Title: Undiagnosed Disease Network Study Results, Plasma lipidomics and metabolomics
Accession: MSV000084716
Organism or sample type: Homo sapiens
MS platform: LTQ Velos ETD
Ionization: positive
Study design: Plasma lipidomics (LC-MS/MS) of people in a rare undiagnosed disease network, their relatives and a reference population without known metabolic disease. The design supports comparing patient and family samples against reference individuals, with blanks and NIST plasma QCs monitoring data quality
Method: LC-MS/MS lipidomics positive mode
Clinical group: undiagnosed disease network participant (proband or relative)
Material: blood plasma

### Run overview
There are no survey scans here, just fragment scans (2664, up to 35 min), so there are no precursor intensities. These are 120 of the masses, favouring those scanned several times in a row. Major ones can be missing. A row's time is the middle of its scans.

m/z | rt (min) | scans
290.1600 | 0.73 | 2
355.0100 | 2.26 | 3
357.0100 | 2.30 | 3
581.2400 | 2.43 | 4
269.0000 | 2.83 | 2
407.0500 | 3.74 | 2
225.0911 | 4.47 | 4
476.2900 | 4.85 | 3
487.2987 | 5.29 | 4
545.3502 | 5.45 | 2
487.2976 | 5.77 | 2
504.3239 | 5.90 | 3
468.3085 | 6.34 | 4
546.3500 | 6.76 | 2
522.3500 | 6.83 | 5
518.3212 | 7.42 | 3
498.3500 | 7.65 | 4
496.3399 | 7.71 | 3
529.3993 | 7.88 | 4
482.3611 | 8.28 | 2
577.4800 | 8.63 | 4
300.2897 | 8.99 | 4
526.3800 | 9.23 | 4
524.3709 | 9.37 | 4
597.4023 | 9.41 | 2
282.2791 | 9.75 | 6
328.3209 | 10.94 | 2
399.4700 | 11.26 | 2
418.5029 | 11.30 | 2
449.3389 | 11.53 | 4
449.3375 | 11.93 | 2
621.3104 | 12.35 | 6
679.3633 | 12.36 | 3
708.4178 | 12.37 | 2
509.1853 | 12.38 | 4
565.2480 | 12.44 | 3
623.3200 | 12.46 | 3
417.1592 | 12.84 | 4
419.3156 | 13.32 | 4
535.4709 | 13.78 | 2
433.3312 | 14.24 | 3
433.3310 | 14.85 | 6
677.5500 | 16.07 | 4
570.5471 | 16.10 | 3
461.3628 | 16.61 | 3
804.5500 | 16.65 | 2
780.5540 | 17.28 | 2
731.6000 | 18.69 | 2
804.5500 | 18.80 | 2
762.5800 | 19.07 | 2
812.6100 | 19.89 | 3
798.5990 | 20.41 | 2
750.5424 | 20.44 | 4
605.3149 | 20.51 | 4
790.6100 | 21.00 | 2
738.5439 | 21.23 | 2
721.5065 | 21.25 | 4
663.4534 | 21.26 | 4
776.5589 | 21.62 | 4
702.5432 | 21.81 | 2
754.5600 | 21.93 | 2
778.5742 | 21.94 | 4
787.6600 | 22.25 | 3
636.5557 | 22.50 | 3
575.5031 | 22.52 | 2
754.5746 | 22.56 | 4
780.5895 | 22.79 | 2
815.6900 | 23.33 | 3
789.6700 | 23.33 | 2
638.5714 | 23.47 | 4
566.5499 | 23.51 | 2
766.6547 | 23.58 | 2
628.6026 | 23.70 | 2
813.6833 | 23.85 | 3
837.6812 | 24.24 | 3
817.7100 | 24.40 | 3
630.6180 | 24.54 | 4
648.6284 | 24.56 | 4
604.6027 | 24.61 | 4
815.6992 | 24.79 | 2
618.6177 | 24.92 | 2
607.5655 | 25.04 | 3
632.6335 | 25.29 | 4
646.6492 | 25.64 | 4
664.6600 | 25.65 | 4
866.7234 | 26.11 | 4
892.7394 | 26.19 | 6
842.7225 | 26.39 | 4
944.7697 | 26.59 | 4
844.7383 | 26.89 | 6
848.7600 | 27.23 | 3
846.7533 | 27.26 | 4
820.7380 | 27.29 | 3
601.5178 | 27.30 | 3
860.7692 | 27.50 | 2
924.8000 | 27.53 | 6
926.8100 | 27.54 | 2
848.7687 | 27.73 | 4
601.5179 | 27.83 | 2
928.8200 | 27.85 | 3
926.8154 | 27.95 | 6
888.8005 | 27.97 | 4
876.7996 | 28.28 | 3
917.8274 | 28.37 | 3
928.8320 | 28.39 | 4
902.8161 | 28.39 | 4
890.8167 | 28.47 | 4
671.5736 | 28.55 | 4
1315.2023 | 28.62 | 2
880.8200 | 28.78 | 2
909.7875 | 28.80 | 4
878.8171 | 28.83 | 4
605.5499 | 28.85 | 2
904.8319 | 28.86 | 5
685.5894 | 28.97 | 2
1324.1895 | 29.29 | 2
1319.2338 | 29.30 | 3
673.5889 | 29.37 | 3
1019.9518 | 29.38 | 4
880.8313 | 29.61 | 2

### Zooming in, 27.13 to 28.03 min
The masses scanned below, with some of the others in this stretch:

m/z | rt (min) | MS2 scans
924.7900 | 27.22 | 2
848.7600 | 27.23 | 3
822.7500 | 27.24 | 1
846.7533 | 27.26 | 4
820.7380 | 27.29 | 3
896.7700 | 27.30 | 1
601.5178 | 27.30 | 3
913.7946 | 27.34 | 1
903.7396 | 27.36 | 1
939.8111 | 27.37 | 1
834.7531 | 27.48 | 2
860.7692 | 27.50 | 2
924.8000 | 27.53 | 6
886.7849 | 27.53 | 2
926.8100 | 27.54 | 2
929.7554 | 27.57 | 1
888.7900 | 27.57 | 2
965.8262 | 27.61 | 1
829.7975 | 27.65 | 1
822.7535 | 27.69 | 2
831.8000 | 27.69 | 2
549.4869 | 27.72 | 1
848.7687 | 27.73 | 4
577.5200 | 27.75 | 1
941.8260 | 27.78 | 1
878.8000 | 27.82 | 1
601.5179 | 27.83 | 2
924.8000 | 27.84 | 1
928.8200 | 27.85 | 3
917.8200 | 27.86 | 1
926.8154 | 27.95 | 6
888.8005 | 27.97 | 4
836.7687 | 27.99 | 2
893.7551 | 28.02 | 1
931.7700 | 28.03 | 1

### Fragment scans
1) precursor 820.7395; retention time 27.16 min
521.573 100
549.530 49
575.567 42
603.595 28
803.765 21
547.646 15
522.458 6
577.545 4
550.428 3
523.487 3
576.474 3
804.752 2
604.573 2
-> Ion formula C51H98NO6+; adduct and structure open. A better scan would help confirm this.

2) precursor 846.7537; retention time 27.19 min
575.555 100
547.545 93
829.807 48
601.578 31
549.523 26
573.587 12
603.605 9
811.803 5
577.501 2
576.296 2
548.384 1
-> Tentative composition C53H100NO6+. A better scan would help confirm this. Estimated probability 0.78.
Assigned peaks: m/z 547.545 C37H71O2+ | m/z 549.523 C36H69O3+ | m/z 601.578 C37H77O5+

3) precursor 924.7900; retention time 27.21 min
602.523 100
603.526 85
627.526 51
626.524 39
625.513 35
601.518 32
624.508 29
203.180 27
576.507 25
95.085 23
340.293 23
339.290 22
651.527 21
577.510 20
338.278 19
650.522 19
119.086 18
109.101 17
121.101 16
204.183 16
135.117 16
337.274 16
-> Ion formula C59H104NO6+; adduct and structure open. What was isolated is the M+2 isotope of that ion.

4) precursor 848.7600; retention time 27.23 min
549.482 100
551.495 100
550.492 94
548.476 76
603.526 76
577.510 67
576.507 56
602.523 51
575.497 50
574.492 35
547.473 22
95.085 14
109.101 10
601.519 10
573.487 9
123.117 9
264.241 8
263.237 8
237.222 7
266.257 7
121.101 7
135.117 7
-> Ion formula C53H100NO6+; adduct and structure open. What was isolated is the M+2 isotope of that ion.

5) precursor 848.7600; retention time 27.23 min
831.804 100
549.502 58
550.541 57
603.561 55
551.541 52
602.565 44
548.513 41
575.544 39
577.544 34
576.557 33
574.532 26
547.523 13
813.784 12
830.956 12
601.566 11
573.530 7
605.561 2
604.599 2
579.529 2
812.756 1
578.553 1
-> Tentative composition C53H100NO6+. What was isolated is the M+2 isotope of that ion.

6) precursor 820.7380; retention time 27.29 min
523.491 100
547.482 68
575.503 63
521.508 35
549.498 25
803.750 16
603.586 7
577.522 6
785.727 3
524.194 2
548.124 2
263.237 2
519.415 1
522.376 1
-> Ion formula C51H98NO6+; adduct and structure open.

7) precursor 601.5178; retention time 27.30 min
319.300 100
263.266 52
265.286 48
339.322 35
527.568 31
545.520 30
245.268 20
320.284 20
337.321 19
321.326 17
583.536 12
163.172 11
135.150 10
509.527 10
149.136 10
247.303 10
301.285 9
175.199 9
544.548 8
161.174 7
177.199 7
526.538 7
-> Tentative composition C39H69O4+.

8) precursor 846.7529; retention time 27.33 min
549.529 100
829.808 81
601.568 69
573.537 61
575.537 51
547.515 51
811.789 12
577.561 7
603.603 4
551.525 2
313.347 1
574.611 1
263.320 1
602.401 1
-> Ion formula C53H100NO6+; adduct and structure open. A better scan would help confirm this.

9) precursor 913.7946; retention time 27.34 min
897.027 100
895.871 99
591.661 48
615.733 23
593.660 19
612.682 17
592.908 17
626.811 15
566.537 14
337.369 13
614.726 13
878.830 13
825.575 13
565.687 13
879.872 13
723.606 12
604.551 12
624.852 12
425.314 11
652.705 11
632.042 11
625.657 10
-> Tentative composition C57H105N2O6+. Another ion of the same compound would help confirm this.

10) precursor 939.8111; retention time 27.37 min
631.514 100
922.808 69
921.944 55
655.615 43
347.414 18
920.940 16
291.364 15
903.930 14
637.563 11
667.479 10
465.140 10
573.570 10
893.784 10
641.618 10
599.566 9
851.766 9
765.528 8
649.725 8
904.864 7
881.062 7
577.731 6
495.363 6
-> Tentative composition C59H107N2O6+. Another ion of the same compound would help confirm this. Estimated probability 0.76.
Assigned peaks: m/z 495.363 C36H47O+ | m/z 573.570 C38H73N2O+ | m/z 631.514 C39H69NO5+• | m/z 641.618 C39H81N2O4+ | m/z 649.725 C45H93O+ | m/z 655.615 C43H79N2O2+ | m/z 922.808 C59H106N2O5+•

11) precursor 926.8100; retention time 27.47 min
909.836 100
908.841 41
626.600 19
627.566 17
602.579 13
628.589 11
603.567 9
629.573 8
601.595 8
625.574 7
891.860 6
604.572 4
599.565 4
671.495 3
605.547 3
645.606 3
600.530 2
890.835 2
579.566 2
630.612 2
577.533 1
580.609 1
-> Tentative composition C59H106NO6+. What was isolated is the M+2 isotope of that ion.

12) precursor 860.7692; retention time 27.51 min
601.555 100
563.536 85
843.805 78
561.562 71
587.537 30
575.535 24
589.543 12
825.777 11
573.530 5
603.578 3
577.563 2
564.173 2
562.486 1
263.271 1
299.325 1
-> Ion formula C54H102NO6+; adduct and structure open. A better scan would help confirm this.

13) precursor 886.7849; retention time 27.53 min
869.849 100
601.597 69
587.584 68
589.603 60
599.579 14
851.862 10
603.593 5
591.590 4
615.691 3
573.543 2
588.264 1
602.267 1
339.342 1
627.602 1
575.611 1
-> Ion formula C56H104NO6+; adduct and structure open. A better scan would help confirm this.

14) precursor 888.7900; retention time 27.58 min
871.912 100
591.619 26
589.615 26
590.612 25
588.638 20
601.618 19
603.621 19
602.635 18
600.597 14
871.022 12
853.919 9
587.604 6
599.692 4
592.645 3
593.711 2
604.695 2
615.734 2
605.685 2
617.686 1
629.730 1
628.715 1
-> Ion formula C56H104NO6+; adduct and structure open. What was isolated is the M+2 isotope of that ion.

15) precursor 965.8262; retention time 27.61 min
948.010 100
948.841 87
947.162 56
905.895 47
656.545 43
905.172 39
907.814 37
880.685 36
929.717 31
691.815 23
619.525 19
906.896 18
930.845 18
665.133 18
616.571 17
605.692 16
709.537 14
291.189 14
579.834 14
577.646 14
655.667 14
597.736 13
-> Tentative composition C61H109N2O6+. Another ion of the same compound would help confirm this.

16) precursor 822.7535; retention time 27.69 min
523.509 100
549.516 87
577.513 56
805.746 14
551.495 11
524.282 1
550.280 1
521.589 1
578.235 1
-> Tentative composition C51H100NO6+. A better scan would help confirm this.

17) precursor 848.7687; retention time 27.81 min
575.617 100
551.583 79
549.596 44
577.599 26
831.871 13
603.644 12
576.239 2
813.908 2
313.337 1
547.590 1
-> Tentative composition C53H102NO6+. A better scan would help confirm this.

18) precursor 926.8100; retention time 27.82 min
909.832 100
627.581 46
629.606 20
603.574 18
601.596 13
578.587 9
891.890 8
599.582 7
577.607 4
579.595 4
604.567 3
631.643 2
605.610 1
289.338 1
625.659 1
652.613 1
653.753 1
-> Tentative composition C59H106NO6+. What was isolated is the M+2 isotope of that ion.

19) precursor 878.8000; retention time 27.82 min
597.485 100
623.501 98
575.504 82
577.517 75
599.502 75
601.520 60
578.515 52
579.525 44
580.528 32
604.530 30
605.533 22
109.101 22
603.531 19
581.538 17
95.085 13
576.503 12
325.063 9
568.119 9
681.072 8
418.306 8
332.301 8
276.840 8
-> Fragments with one fitting formula: 109.101 C8H13+, 95.085 C7H11+.

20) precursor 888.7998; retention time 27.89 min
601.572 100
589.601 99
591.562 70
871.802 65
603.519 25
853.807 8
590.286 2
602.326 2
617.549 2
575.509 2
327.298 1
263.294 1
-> Tentative composition C56H106NO6+.

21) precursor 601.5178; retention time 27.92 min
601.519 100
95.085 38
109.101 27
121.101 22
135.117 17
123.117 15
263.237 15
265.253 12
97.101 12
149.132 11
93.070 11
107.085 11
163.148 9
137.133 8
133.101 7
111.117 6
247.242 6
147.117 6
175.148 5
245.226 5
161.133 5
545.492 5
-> Tentative composition C39H69O4+. Estimated probability 0.85.
Assigned peaks: m/z 93.070 C7H9+ | m/z 95.085 C7H11+ | m/z 97.101 C7H13+ | m/z 107.085 C8H11+ | m/z 109.101 C8H13+ | m/z 111.117 C8H15+ | m/z 121.101 C9H13+ | m/z 123.117 C9H15+ | m/z 133.101 C10H13+ | m/z 135.117 C10H15+ | m/z 137.133 C10H17+ | m/z 147.117 C11H15+ | m/z 149.132 C11H17+ | m/z 161.133 C12H17+ | m/z 163.148 C12H19+ | m/z 175.148 C13H19+ | m/z 245.226 C18H29+ | m/z 247.242 C18H31+ | m/z 263.237 C18H31O+ | m/z 265.253 C18H33O+ | m/z 545.492 C36H65O3+ loss of C3H4O | m/z 601.519 precursor

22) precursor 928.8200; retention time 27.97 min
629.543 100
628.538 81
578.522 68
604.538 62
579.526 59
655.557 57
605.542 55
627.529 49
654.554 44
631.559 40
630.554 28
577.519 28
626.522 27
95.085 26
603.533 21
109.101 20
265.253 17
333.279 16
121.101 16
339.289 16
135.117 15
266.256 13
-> Ion formula C59H108NO6+; adduct and structure open. What was isolated is the M+2 isotope of that ion.

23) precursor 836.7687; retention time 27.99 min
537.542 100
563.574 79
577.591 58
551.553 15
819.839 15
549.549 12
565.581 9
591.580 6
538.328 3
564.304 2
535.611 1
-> Tentative composition C52H102NO6+. A better scan would help confirm this. Estimated probability 0.70.
Assigned peaks: m/z 563.574 C38H75O2+ | m/z 577.591 C39H77O2+

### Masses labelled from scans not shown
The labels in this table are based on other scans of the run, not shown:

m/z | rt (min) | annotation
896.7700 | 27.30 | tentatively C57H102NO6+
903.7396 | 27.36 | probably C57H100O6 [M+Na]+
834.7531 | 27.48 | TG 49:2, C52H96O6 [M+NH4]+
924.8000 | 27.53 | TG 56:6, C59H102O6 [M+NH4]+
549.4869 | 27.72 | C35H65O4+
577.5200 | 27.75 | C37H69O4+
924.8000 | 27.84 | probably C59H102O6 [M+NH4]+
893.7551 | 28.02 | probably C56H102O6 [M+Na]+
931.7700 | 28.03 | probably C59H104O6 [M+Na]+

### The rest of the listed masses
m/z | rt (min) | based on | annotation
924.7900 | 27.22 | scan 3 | perhaps an isotope peak of C59H104NO6+
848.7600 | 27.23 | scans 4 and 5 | perhaps an isotope peak of C53H100NO6+
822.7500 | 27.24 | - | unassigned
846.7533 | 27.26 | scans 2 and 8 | tentatively C53H100NO6+
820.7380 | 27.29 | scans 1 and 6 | probably C51H98NO6+
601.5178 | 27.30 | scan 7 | tentatively C39H69O4+
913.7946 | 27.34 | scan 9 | tentatively C57H105N2O6+
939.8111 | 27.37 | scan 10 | tentatively C59H107N2O6+
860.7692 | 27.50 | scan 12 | probably C54H102NO6+
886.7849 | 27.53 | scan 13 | probably C56H104NO6+
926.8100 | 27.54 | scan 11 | perhaps an isotope peak of C59H106NO6+
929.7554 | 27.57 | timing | probably [M+Na]+ of the molecule that gives 924.8000 (TG 56:6)
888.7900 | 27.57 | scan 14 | perhaps an isotope peak of C56H104NO6+
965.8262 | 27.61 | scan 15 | tentatively C61H109N2O6+
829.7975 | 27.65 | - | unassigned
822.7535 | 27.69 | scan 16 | tentatively C51H100NO6+
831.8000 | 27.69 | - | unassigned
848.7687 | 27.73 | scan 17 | tentatively C53H102NO6+
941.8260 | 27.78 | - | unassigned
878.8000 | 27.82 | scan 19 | unassigned
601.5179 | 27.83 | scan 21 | tentatively C39H69O4+
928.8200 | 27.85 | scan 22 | perhaps an isotope peak of C59H108NO6+
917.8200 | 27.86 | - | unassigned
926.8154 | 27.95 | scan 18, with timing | probably [M+NH4]+ of the molecule that gives 931.7700 (C59H104O6)
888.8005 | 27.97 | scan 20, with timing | probably [M+NH4]+ of the molecule that gives 893.7551 (C56H102O6)
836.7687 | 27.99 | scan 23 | tentatively C52H102NO6+

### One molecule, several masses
- At 27.53 min, 2 masses probably come from one molecule, TG 56:6 (C59H102O6): 924.8000 [M+NH4]+ and 929.7554 [M+Na]+.
- At 28.02 min, 2 masses probably come from one molecule, C56H102O6: 893.7551 [M+Na]+ and 888.8005 [M+NH4]+.
- At 28.03 min, 2 masses probably come from one molecule, C59H104O6: 931.7700 [M+Na]+ and 926.8154 [M+NH4]+.